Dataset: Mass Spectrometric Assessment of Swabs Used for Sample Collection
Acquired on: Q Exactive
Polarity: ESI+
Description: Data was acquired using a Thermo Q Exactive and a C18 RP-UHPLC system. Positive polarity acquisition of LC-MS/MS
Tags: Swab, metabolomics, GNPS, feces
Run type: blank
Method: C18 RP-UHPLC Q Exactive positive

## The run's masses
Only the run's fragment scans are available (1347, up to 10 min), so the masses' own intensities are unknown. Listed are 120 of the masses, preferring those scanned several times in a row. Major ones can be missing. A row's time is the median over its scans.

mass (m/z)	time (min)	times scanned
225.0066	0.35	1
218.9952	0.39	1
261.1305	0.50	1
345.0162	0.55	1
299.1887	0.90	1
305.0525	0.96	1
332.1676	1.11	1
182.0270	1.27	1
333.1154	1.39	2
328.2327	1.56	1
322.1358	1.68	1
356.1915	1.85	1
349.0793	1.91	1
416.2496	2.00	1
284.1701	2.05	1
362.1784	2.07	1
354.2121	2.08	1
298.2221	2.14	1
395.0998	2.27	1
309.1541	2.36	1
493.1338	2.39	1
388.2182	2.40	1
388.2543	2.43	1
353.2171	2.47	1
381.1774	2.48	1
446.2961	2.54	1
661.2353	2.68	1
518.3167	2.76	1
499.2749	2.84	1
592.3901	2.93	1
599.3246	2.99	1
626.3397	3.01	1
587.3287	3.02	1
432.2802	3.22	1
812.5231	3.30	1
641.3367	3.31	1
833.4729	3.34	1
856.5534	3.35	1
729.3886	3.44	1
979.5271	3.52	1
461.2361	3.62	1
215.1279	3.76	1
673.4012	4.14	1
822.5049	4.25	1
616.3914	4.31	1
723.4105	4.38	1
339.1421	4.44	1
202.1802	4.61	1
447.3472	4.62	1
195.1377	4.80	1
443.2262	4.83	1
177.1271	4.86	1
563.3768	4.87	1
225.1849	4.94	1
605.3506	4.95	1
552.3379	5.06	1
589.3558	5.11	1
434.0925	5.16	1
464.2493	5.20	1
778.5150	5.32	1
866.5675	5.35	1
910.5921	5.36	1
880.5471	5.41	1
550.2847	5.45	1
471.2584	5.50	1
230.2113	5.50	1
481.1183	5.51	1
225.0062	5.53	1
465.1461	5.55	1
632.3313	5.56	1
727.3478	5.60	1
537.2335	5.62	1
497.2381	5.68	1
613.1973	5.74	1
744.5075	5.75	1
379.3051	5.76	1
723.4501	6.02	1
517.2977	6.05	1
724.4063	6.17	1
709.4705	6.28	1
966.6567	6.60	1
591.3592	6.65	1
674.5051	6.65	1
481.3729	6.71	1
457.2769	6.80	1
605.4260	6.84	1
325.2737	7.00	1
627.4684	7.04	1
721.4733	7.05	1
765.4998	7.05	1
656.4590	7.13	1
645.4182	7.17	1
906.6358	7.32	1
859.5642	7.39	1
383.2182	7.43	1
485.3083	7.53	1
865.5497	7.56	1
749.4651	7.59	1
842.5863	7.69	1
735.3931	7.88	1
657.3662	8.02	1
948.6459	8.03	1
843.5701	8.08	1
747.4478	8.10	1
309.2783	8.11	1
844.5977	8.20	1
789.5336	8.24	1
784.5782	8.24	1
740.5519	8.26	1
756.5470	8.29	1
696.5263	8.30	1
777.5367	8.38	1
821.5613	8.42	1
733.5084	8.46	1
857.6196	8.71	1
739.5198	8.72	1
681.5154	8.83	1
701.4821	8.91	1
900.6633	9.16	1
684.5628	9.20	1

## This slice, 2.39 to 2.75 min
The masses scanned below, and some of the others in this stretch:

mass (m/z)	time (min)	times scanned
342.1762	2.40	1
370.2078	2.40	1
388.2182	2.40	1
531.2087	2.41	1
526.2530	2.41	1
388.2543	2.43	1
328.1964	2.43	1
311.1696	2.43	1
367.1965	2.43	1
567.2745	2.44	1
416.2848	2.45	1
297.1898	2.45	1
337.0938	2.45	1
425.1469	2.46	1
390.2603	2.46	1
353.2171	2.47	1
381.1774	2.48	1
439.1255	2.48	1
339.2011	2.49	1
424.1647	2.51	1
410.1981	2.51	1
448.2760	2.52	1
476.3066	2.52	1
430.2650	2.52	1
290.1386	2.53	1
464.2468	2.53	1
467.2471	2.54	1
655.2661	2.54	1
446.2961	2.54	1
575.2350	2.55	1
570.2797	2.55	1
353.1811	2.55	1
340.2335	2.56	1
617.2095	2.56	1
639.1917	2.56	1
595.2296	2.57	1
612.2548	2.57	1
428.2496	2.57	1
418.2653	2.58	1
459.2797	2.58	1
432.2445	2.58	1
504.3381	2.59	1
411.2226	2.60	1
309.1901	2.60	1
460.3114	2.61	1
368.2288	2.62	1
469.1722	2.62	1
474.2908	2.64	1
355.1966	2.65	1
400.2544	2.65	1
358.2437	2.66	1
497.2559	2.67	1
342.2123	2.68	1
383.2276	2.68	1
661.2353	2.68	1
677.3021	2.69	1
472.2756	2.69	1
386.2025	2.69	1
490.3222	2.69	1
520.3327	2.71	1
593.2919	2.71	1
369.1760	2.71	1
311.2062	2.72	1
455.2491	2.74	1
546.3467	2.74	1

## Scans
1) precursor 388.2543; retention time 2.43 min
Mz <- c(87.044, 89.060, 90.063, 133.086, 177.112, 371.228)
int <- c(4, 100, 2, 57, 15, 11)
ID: [M+NH4]+ of C16H34O9, probably Octaethylene glycol, OCCOCCOCCOCCOCCOCCOCCOCCO. Estimated probability 0.90.
Peak formulas, by exact mass:
  87.044 = C4H7O2+
  89.060 = C4H9O2+ from *CCOCCO
  371.228 = C16H35O9+ (loss of NH3)
Candidates for C16H34O9 [M+NH4]+, with the chance of each:
  Octaethylene glycol, OCCOCCOCCOCCOCCOCCOCCOCCO: 90%
  other: 10%

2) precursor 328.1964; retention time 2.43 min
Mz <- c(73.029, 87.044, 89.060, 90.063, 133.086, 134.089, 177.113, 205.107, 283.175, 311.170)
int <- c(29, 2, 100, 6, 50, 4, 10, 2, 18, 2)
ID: [M+NH4]+ of C13H26O8, probably O=COCCOCCOCCOCCOCCOCCO. Estimated probability 0.75.
Peak formulas, by exact mass:
  73.029 = C3H5O2+
  89.060 = C4H9O2+ from *CCOCCO
  283.175 = C12H27O7+ (loss of CH3NO)
Candidates for C13H26O8 [M+NH4]+, with the chance of each:
  O=COCCOCCOCCOCCOCCOCCO: 75%
  other: 25%

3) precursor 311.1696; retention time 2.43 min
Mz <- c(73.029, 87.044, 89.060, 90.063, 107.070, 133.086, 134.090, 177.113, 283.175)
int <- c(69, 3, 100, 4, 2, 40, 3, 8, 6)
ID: Elutes with scan 2, and together they fit one molecule, C13H26O8, as [M+NH4]+ there and [M+H]+ here. [M+H]+ of C13H26O8, probably O=COCCOCCOCCOCCOCCOCCO. Estimated probability 0.71.
Peak formulas, by exact mass:
  73.029 = C3H5O2+
  89.060 = C4H9O2+ from *CCOCCO
  283.175 = C12H27O7+ (loss of CO)
Candidates for C13H26O8 [M+H]+, with the chance of each:
  O=COCCOCCOCCOCCOCCOCCO: 71%
  O=C(O)CCOCCOCCOCCOCCOCCO: 3%
  other: 26%

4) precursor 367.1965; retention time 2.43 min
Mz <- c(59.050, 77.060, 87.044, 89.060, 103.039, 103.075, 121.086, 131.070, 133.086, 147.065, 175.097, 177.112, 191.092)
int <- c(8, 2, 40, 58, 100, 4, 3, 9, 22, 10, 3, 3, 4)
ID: Ion C16H31O9+, likely [M+H]+ of C16H30O9; structure open. Estimated probability 0.93.
Peak formulas, by exact mass:
  59.050 = C3H7O+
  87.044 = C4H7O2+
  89.060 = C4H9O2+
  103.039 = C4H7O3+
  103.075 = C5H11O2+
  131.070 = C6H11O3+
  147.065 = C6H11O4+
Candidates for C16H30O9 [M+H]+, with the chance of each:
  O=C1COCCOCCOCCOCCOCCOCCOCCO1 (in silico): 17%
  other: 83%

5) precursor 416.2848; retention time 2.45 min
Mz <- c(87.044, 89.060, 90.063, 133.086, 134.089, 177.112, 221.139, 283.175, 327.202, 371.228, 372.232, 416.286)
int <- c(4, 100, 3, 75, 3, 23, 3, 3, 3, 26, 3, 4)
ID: Ion C18H42NO9+, likely [M+NH4]+ of C18H38O9; structure open. Estimated probability 0.84. Likely class: Organooxygen compounds.
Peak formulas, by exact mass:
  89.060 = C4H9O2+
  371.228 = C16H35O9+ (loss of C2H7N)
  416.286 = precursor
Candidates for C18H38O9 [M+NH4]+, with the chance of each:
  3,6,9,12,15,18,21,24-octaoxahexacosan-1-ol, CCOCCOCCOCCOCCOCCOCCOCCOCCO: 41%
  other: 59%

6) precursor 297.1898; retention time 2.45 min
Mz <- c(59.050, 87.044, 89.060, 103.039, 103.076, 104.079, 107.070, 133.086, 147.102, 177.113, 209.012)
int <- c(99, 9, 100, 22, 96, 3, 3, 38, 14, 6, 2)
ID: [M+H]+ of C13H28O7, probably hexaethylene glycol monomethyl ether, COCCOCCOCCOCCOCCOCCO. Estimated probability 0.70. Likely class: Organooxygen compounds.
Peak formulas, by exact mass:
  59.050 = C3H7O+
  87.044 = C4H7O2+
  89.060 = C4H9O2+
  103.039 = C4H7O3+
  103.076 = C5H11O2+ from *CCOCCOC
  147.102 = C7H15O3+ from *CCOCCOCCOC
Candidates for C13H28O7 [M+H]+, with the chance of each:
  hexaethylene glycol monomethyl ether, COCCOCCOCCOCCOCCOCCO: 70%
  other: 30%

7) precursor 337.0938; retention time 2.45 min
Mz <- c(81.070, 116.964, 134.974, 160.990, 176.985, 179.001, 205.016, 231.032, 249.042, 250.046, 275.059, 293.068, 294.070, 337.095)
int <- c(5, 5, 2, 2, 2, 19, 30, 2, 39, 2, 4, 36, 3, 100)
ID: Low-mass fragments fit 81.070 C6H9+. Formula candidates: C13H21O8S+ 0.15. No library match.

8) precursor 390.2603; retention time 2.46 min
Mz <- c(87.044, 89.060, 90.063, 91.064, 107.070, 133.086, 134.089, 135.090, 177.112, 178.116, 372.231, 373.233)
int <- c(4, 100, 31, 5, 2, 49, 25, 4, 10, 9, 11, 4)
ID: Low-mass fragments fit 89.060 C4H9O2+. Commonly read as 89.060 (polyethylene glycol unit), though other structures fit. No formula scored well. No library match.

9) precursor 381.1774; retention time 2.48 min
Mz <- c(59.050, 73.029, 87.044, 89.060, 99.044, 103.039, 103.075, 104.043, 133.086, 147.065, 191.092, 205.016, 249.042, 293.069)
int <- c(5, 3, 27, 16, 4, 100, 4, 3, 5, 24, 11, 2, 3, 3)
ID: Ion C16H29O10+, likely [M+H]+ of C16H28O10; structure open. Estimated probability 0.75. Likely class: Carboxylic acids and derivatives.
Peak formulas, by exact mass:
  59.050 = C3H7O+
  87.044 = C4H7O2+
  89.060 = C4H9O2+
  103.039 = C4H7O3+
  147.065 = C6H11O4+
  191.092 = C8H15O5+ (loss of C8H14O5)
Candidates for C16H28O10 [M+H]+, with the chance of each:
  1,4,7,10,13,16,19,22-octaoxacyclotetracosane-2,14-dione, O=C1COCCOCCOCCOC(=O)COCCOCCOCCO1: 17%
  other: 83%

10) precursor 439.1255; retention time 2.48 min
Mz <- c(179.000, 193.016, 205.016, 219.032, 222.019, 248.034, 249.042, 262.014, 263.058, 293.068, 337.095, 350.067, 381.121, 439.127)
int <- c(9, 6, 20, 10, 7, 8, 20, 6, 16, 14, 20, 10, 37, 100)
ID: Mass differences fit C6H10O4 to 293.068. No formula scored well. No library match.

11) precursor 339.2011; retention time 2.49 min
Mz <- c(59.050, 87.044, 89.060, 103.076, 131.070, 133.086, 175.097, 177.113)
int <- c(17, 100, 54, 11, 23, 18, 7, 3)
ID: Ion C15H31O8+, likely [M+H]+ of C15H30O8; structure open. Estimated probability 0.92.
Peak formulas, by exact mass:
  59.050 = C3H7O+
  87.044 = C4H7O2+
  89.060 = C4H9O2+
  103.076 = C5H11O2+
  131.070 = C6H11O3+
  175.097 = C8H15O4+ (loss of C7H16O4)
Candidates for C15H30O8 [M+H]+, with the chance of each:
  COCCOCCOCCOCCOCCOCCC(=O)OC: 32%
  other: 68%

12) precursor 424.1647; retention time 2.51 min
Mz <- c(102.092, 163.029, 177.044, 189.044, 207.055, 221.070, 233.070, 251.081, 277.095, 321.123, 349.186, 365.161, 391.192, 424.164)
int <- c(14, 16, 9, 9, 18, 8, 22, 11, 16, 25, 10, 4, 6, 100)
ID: Low-mass fragments fit 102.092 C5H12NO+. Formula candidates: C17H32NO7P2+ 0.09. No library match.

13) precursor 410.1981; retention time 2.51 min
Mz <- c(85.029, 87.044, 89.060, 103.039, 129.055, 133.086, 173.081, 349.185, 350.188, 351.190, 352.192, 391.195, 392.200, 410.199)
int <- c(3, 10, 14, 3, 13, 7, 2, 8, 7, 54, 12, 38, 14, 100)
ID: Low-mass fragments fit 129.055 C6H9O3+, 89.060 C4H9O2+, 87.044 C4H7O2+, 85.029 C4H5O2+. Commonly read as 89.060 (polyethylene glycol unit), though other structures fit. No formula scored well. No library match.

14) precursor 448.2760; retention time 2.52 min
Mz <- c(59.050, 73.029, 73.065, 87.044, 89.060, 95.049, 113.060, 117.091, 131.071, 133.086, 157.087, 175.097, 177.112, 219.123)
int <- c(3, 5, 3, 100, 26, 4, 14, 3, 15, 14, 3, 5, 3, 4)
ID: Tentative composition C18H42NO11+. Estimated probability 0.66.
Peak formulas, by exact mass:
  73.029 = C3H5O2+
  87.044 = C4H7O2+
  89.060 = C4H9O2+
  95.049 = C6H7O+
  113.060 = C6H9O2+
  131.071 = C6H11O3+
  175.097 = C8H15O4+

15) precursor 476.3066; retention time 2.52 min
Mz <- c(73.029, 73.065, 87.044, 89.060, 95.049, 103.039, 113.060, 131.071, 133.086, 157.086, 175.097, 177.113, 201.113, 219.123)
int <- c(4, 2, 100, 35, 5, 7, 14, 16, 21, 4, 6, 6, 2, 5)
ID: [M+NH4]+ of C20H42O11, probably decaethylene glycol, OCCOCCOCCOCCOCCOCCOCCOCCOCCOCCO. Estimated probability 0.72. Likely class: Organooxygen compounds.
Peak formulas, by exact mass:
  73.029 = C3H5O2+
  87.044 = C4H7O2+
  89.060 = C4H9O2+ from *CCOCCO
  95.049 = C6H7O+
  103.039 = C4H7O3+
  113.060 = C6H9O2+
  131.071 = C6H11O3+
  175.097 = C8H15O4+
  219.123 = C10H19O5+
Candidates for C20H42O11 [M+NH4]+, with the chance of each:
  decaethylene glycol, OCCOCCOCCOCCOCCOCCOCCOCCOCCOCCO: 72%
  COC(COCCOCCOCCOCCOCCOCCOCCOCCO)OC: 3%
  other: 25%

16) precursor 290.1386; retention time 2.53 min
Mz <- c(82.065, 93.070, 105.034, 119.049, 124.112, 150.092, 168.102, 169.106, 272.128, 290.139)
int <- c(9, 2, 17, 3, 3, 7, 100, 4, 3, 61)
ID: Level 2: Benzoylecgonine | C16H19NO4 | [M+H]+ | CN1C2CCC1C(C(=O)O)C(OC(=O)c1ccccc1)C2. (Benzene and substituted derivatives).
Peak formulas, by exact mass:
  82.065 = C5H8N+
  93.070 = C7H9+ (loss of C9H11NO4)
  105.034 = C7H5O+ benzoyl
  119.049 = C8H7O+ (loss of C8H13NO3)
  124.112 = C8H14N+ (loss of C8H6O4)
  150.092 = C9H12NO+ (loss of C7H8O3)
  168.102 = C9H14NO2+ from *C1CC2CCC(C1C(=O)O)N2C
  272.128 = C16H18NO3+ (loss of H2O)
  290.139 = precursor

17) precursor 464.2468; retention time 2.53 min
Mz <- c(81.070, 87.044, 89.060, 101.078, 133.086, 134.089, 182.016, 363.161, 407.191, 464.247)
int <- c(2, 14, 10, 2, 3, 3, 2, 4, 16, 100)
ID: Low-mass fragments fit 89.060 C4H9O2+, 87.044 C4H7O2+, 81.070 C6H9+. Commonly read as 89.060 (polyethylene glycol unit), though other structures fit. No formula scored well. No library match.

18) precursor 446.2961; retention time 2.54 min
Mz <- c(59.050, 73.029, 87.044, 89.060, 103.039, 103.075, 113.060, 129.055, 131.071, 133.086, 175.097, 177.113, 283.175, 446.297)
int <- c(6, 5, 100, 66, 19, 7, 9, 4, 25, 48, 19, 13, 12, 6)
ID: Ion C19H44NO10+, likely [M+NH4]+ of C19H40O10; structure open. Estimated probability 0.80.
Peak formulas, by exact mass:
  59.050 = C3H7O+
  73.029 = C3H5O2+
  87.044 = C4H7O2+
  89.060 = C4H9O2+
  103.039 = C4H7O3+
  103.075 = C5H11O2+
  113.060 = C6H9O2+
  129.055 = C6H9O3+
  131.071 = C6H11O3+
  175.097 = C8H15O4+
  283.175 = C12H27O7+ (loss of C7H17NO3)
  446.297 = precursor

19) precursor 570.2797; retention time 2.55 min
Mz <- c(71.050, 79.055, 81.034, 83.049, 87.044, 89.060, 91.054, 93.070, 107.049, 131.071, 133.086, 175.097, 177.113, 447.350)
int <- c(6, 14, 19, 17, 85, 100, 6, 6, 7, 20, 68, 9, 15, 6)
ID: Low-mass fragments fit 131.071 C6H11O3+, 107.049 C7H7O+, 93.070 C7H9+, 91.054 C7H7+, 89.060 C4H9O2+, 87.044 C4H7O2+, 83.049 C5H7O+, 81.034 C5H5O+, 79.055 C6H7+, 71.050 C4H7O+. Commonly read as 89.060 (polyethylene glycol unit), though other structures fit. No formula scored well. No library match.

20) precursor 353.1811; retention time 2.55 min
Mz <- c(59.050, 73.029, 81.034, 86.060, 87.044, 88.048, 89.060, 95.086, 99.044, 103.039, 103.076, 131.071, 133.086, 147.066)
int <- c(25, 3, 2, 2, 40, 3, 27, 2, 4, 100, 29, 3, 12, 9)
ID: Ion C15H29O9+, likely [M+H]+ of C15H28O9; structure open. Estimated probability 0.77.
Peak formulas, by exact mass:
  59.050 = C3H7O+
  87.044 = C4H7O2+
  89.060 = C4H9O2+
  103.039 = C4H7O3+
  103.076 = C5H11O2+
  147.066 = C6H11O4+
Candidates for C15H28O9 [M+H]+, with the chance of each:
  O=C1COCCOCCOCCOCCOCCOCCOCO1 (in silico): 15%
  other: 85%

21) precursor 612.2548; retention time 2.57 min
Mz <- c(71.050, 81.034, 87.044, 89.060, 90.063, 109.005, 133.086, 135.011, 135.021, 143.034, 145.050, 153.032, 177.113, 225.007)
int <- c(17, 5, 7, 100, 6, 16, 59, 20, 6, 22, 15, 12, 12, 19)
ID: Low-mass fragments fit 145.050 C6H9O4+, 143.034 C6H7O4+, 89.060 C4H9O2+, 87.044 C4H7O2+, 81.034 C5H5O+, 71.050 C4H7O+. Commonly read as 89.060 (polyethylene glycol unit), though other structures fit. No formula scored well. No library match.

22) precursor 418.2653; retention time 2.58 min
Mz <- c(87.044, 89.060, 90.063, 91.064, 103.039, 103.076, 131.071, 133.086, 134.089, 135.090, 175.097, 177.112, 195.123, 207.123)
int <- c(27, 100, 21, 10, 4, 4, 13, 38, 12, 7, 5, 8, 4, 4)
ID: Ion C17H40NO10+, likely [M+NH4]+ of C17H36O10; structure open. Estimated probability 0.86.
Peak formulas, by exact mass:
  87.044 = C4H7O2+
  89.060 = C4H9O2+
  103.076 = C5H11O2+
  131.071 = C6H11O3+
  175.097 = C8H15O4+
  207.123 = C9H19O5+
Candidates for C17H36O10 [M+NH4]+, with the chance of each:
  OCCOCCOCCOCCOCCOCC(O)COCCOCCO (in silico): 5%
  OCCOCCOCCOCCOCCOCCOCCOCCOCO (in silico): 4%
  COC(O)COCCOCCOCCOCCOCCOCCOCCO: 3%
  other: 88%

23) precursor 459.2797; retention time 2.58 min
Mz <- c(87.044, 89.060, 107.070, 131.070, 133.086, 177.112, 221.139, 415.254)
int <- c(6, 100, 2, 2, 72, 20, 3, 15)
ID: Appears at about the same time as scan 15, and the two masses fit one molecule, C20H42O11, as [M+NH4]+ there and [M+H]+ here. Formula C20H42O11, ion [M+H]+. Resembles decaethylene glycol (OCCOCCOCCOCCOCCOCCOCCOCCOCCOCCO) but not peak for peak; possibly an isomer. Belongs to Organooxygen compounds.
Peak formulas, by exact mass:
  87.044 = C4H7O2+
  89.060 = C4H9O2+
  107.070 = C4H11O3+
  131.070 = C6H11O3+
  221.139 = C10H21O5+
  415.254 = C18H39O10+ (loss of C2H4O)

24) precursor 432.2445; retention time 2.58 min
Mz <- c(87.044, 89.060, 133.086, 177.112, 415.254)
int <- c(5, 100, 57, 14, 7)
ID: Tentative composition C17H38NO11+. Estimated probability 0.69.
Peak formulas, by exact mass:
  87.044 = C4H7O2+
  89.060 = C4H9O2+
Candidates for C17H34O11 [M+NH4]+, with the chance of each:
  O=C(O)OCCOCCOCCOCCOCCOCCOCCOCCO: 49%
  other: 51%

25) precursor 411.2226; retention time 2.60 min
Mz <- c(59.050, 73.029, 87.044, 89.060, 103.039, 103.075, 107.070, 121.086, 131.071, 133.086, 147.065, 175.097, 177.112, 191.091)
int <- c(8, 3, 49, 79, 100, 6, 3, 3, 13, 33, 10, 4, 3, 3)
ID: Ion C18H35O10+, likely [M+H]+ of C18H34O10; structure open. Estimated probability 0.91.
Peak formulas, by exact mass:
  59.050 = C3H7O+
  87.044 = C4H7O2+
  89.060 = C4H9O2+
  103.039 = C4H7O3+
  103.075 = C5H11O2+
  131.071 = C6H11O3+
  147.065 = C6H11O4+
Candidates for C18H34O10 [M+H]+, with the chance of each:
  O=C1COCCOCCOCCOCCOCCOCCOCCOCCO1 (in silico): 15%
  other: 85%

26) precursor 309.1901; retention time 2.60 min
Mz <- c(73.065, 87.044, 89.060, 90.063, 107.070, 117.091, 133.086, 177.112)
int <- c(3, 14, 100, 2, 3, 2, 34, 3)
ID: Ion C14H29O7+, likely [M+H]+ of C14H28O7; structure open. Estimated probability 0.91.
Peak formulas, by exact mass:
  87.044 = C4H7O2+
  89.060 = C4H9O2+
Candidates, with the chance of each:
  21-Crown-7, C1COCCOCCOCCOCCOCCOCCO1 as [M+H]+: 41%
  heptaethylene glycol, OCCOCCOCCOCCOCCOCCOCCO as [M+H-H2O]+: 40%
  other: 19%

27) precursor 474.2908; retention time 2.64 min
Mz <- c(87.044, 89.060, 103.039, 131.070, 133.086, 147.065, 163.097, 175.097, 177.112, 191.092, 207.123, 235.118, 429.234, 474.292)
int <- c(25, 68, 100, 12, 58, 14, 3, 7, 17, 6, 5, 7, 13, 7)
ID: Ion C20H44NO11+, likely [M+NH4]+ of C20H40O11; structure open. Estimated probability 0.98.
Peak formulas, by exact mass:
  87.044 = C4H7O2+
  89.060 = C4H9O2+
  103.039 = C4H7O3+
  131.070 = C6H11O3+
  147.065 = C6H11O4+
  175.097 = C8H15O4+
  191.092 = C8H15O5+
  207.123 = C9H19O5+
  235.118 = C10H19O6+
  429.234 = C18H37O11+ (loss of C2H7N)
  474.292 = precursor
Candidates for C20H40O11 [M+NH4]+, with the chance of each:
  CCOC(=O)COCCOCCOCCOCCOCCOCCOCCOCCO (in silico): 19%
  other: 81%

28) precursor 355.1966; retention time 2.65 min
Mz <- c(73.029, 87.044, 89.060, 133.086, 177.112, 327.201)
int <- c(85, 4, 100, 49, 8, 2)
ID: Ion C15H31O9+, likely [M+H]+ of C15H30O9; structure open. Estimated probability 0.98. Likely class: Carboxylic acids and derivatives.
Peak formulas, by exact mass:
  73.029 = C3H5O2+
  89.060 = C4H9O2+
Candidates for C15H30O9 [M+H]+, with the chance of each:
  O=COCCOCCOCCOCCOCCOCCOCCO (in silico): 22%
  other: 78%

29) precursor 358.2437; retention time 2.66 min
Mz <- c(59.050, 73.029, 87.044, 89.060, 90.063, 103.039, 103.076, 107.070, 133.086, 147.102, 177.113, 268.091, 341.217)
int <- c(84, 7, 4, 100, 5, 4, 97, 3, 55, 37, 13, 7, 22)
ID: [M+NH4]+ of C15H32O8, probably COCCOCCOCCOCCOCCOCCOCCO. Estimated probability 0.74. Likely class: Organooxygen compounds.
Peak formulas, by exact mass:
  59.050 = C3H7O+
  73.029 = C3H5O2+
  87.044 = C4H7O2+
  89.060 = C4H9O2+
  103.076 = C5H11O2+ from *CCOCCOC
  147.102 = C7H15O3+ from *CCOCCOCCOC
  341.217 = C15H33O8+ (loss of NH3)
Candidates for C15H32O8 [M+NH4]+, with the chance of each:
  COCCOCCOCCOCCOCCOCCOCCO: 74%
  other: 26%

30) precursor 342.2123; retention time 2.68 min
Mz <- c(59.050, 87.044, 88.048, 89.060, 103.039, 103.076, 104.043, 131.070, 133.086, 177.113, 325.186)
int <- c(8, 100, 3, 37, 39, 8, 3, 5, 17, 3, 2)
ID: Ion C14H32NO8+, likely [M+NH4]+ of C14H28O8; structure open. Estimated probability 0.99.
Peak formulas, by exact mass:
  59.050 = C3H7O+
  87.044 = C4H7O2+
  89.060 = C4H9O2+
  103.039 = C4H7O3+
  103.076 = C5H11O2+
  131.070 = C6H11O3+
Candidates for C14H28O8 [M+NH4]+, with the chance of each:
  COCCOCCOCCOCCOCCOCC(=O)OC: 19%
  formylmethyl hexaethylene glycol, O=CCOCCOCCOCCOCCOCCOCCO: 4%
  COC(=O)CCOCCOCCOCCOCCOCCO: 4%
  other: 73%

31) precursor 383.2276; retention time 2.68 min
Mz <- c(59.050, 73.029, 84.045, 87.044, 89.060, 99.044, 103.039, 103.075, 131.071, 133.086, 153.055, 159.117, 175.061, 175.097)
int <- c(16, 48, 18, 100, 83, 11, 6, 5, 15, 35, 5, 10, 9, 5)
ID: Tentative composition C17H35O9+. Estimated probability 0.65.
Peak formulas, by exact mass:
  59.050 = C3H7O+
  73.029 = C3H5O2+
  87.044 = C4H7O2+
  89.060 = C4H9O2+
  99.044 = C5H7O2+
  103.039 = C4H7O3+
  103.075 = C5H11O2+
  131.071 = C6H11O3+
  153.055 = C8H9O3+
  159.117 = C12H15+
  175.061 = C7H11O5+
  175.097 = C8H15O4+

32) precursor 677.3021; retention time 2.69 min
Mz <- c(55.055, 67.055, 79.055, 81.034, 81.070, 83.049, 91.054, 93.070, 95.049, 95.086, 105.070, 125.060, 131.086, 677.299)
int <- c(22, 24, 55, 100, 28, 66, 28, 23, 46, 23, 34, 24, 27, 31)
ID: Formula C31H48O16 ([M+H]+), rings plus double bonds: 8. No structure assigned.
Peak formulas, by exact mass:
  55.055 = C4H7+
  67.055 = C5H7+
  79.055 = C6H7+
  81.034 = C5H5O+
  81.070 = C6H9+
  83.049 = C5H7O+
  91.054 = C7H7+
  93.070 = C7H9+
  95.049 = C6H7O+
  95.086 = C7H11+
  105.070 = C8H9+
  125.060 = C7H9O2+
  131.086 = C10H11+
  677.299 = precursor

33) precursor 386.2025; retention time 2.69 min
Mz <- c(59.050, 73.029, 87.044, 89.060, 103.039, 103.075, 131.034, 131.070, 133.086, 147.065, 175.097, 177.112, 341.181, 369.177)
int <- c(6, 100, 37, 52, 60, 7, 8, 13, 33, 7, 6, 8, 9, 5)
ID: Ion C15H32NO10+, likely [M+NH4]+ of C15H28O10; structure open. Estimated probability 0.94.
Peak formulas, by exact mass:
  59.050 = C3H7O+
  73.029 = C3H5O2+
  87.044 = C4H7O2+
  89.060 = C4H9O2+
  103.039 = C4H7O3+
  103.075 = C5H11O2+
  131.034 = C5H7O4+
  131.070 = C6H11O3+
  147.065 = C6H11O4+
  175.097 = C8H15O4+
  341.181 = C14H29O9+ (loss of CH3NO)
  369.177 = C15H29O10+ (loss of NH3)

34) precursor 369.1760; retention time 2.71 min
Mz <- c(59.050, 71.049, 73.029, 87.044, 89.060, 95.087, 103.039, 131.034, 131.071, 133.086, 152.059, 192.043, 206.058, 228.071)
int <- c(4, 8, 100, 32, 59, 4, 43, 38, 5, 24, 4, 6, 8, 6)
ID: Elutes with scan 33, and the two masses fit one molecule, C15H28O10, as [M+NH4]+ there and [M+H]+ here. So this ion is probably C15H29O10+.
Peak formulas, by exact mass:
  59.050 = C3H7O+
  71.049 = C4H7O+
  73.029 = C3H5O2+
  87.044 = C4H7O2+
  89.060 = C4H9O2+
  95.087 = C7H11+
  103.039 = C4H7O3+
  131.034 = C5H7O4+
  131.071 = C6H11O3+

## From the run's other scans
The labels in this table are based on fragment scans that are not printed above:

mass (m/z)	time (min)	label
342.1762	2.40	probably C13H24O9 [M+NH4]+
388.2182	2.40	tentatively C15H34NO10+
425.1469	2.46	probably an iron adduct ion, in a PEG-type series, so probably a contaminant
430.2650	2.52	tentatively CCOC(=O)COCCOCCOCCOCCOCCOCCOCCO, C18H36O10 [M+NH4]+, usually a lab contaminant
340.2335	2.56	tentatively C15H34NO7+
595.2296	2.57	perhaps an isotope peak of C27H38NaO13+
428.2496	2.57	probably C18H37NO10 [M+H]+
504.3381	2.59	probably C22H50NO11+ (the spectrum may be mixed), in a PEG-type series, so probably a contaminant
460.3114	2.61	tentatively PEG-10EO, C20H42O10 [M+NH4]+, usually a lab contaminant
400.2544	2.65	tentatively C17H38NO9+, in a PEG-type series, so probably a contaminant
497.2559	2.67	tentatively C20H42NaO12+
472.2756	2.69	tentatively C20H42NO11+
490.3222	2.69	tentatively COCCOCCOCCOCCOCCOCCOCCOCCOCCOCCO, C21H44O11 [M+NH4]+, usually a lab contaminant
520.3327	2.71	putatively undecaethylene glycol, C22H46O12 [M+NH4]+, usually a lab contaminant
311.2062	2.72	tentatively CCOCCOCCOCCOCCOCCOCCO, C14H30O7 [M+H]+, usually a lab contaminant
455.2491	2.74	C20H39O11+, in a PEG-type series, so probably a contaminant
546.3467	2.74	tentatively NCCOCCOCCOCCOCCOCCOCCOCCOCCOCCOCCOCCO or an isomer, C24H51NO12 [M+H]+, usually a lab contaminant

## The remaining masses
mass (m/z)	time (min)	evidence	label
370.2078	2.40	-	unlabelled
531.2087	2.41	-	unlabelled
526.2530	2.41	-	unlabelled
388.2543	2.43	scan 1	likely Octaethylene glycol, C16H34O9 [M+NH4]+, usually a lab contaminant
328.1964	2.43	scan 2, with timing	probably [M+NH4]+ of the molecule that gives 311.1696 (likely O=COCCOCCOCCOCCOCCOCCO), usually a lab contaminant
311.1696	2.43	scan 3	likely O=COCCOCCOCCOCCOCCOCCO, C13H26O8 [M+H]+, usually a lab contaminant
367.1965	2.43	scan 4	probably C16H30O9 [M+H]+, in a PEG-type series, so probably a contaminant
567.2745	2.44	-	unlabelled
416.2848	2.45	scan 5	probably C18H38O9 [M+NH4]+, in a PEG-type series, so probably a contaminant
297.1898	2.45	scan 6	likely hexaethylene glycol monomethyl ether, C13H28O7 [M+H]+, usually a lab contaminant
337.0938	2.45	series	likely a PEG-type polymer or detergent, in a series 44.026 Da apart in neutral mass
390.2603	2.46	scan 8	unlabelled
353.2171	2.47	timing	probably [M+H-H2O]+ of the molecule that gives 388.2543 (likely Octaethylene glycol), usually a lab contaminant
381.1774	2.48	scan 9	probably C16H28O10 [M+H]+
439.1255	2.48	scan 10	unlabelled
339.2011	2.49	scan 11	probably C15H30O8 [M+H]+
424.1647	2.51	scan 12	unlabelled
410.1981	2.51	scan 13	unlabelled
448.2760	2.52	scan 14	tentatively C18H42NO11+
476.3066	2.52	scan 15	likely decaethylene glycol, C20H42O11 [M+NH4]+, usually a lab contaminant
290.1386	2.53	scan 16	putatively Benzoylecgonine, C16H19NO4 [M+H]+
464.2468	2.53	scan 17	unlabelled
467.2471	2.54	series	likely a PEG-type polymer or detergent, in a series 44.026 Da apart in neutral mass
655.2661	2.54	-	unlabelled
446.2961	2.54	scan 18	probably C19H40O10 [M+NH4]+
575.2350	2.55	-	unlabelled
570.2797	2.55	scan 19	unlabelled
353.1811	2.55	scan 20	probably C15H28O9 [M+H]+
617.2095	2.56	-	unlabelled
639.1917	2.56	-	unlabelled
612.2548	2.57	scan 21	unlabelled
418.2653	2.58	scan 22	probably C17H36O10 [M+NH4]+
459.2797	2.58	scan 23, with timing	probably [M+H]+ of the molecule that gives 476.3066 (likely decaethylene glycol), usually a lab contaminant
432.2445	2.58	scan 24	tentatively C17H38NO11+
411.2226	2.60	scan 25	probably C18H34O10 [M+H]+, in a PEG-type series, so probably a contaminant
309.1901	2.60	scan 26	probably C14H28O7 [M+H]+
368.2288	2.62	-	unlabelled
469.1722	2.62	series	likely a PEG-type polymer or detergent, in a series 44.026 Da apart in neutral mass
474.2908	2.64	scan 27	probably C20H40O11 [M+NH4]+, in a PEG-type series, so probably a contaminant
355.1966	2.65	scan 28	probably C15H30O9 [M+H]+, in a PEG-type series, so probably a contaminant
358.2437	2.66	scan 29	likely COCCOCCOCCOCCOCCOCCOCCO, C15H32O8 [M+NH4]+, usually a lab contaminant
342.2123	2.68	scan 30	probably C14H28O8 [M+NH4]+
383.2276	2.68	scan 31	tentatively C17H35O9+
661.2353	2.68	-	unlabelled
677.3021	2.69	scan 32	probably C31H48O16 [M+H]+
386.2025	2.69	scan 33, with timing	probably [M+NH4]+ of the molecule that gives 369.1760 (C15H28O10)
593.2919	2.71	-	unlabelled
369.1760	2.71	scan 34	probably C15H28O10 [M+H]+

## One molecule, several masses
- At 2.43 min, 2 masses probably come from one molecule, likely Octaethylene glycol (C16H34O9), usually a lab contaminant: 388.2543 [M+NH4]+ and 353.2171 [M+H-H2O]+.
- At 2.43 min, 2 masses probably come from one molecule, likely O=COCCOCCOCCOCCOCCOCCO (C13H26O8), usually a lab contaminant: 311.1696 [M+H]+ and 328.1964 [M+NH4]+.
- At 2.52 min, 2 masses probably come from one molecule, likely decaethylene glycol (C20H42O11), usually a lab contaminant: 476.3066 [M+NH4]+ and 459.2797 [M+H]+.
- At 2.71 min, 2 masses probably come from one molecule, C15H28O10: 369.1760 [M+H]+ and 386.2025 [M+NH4]+.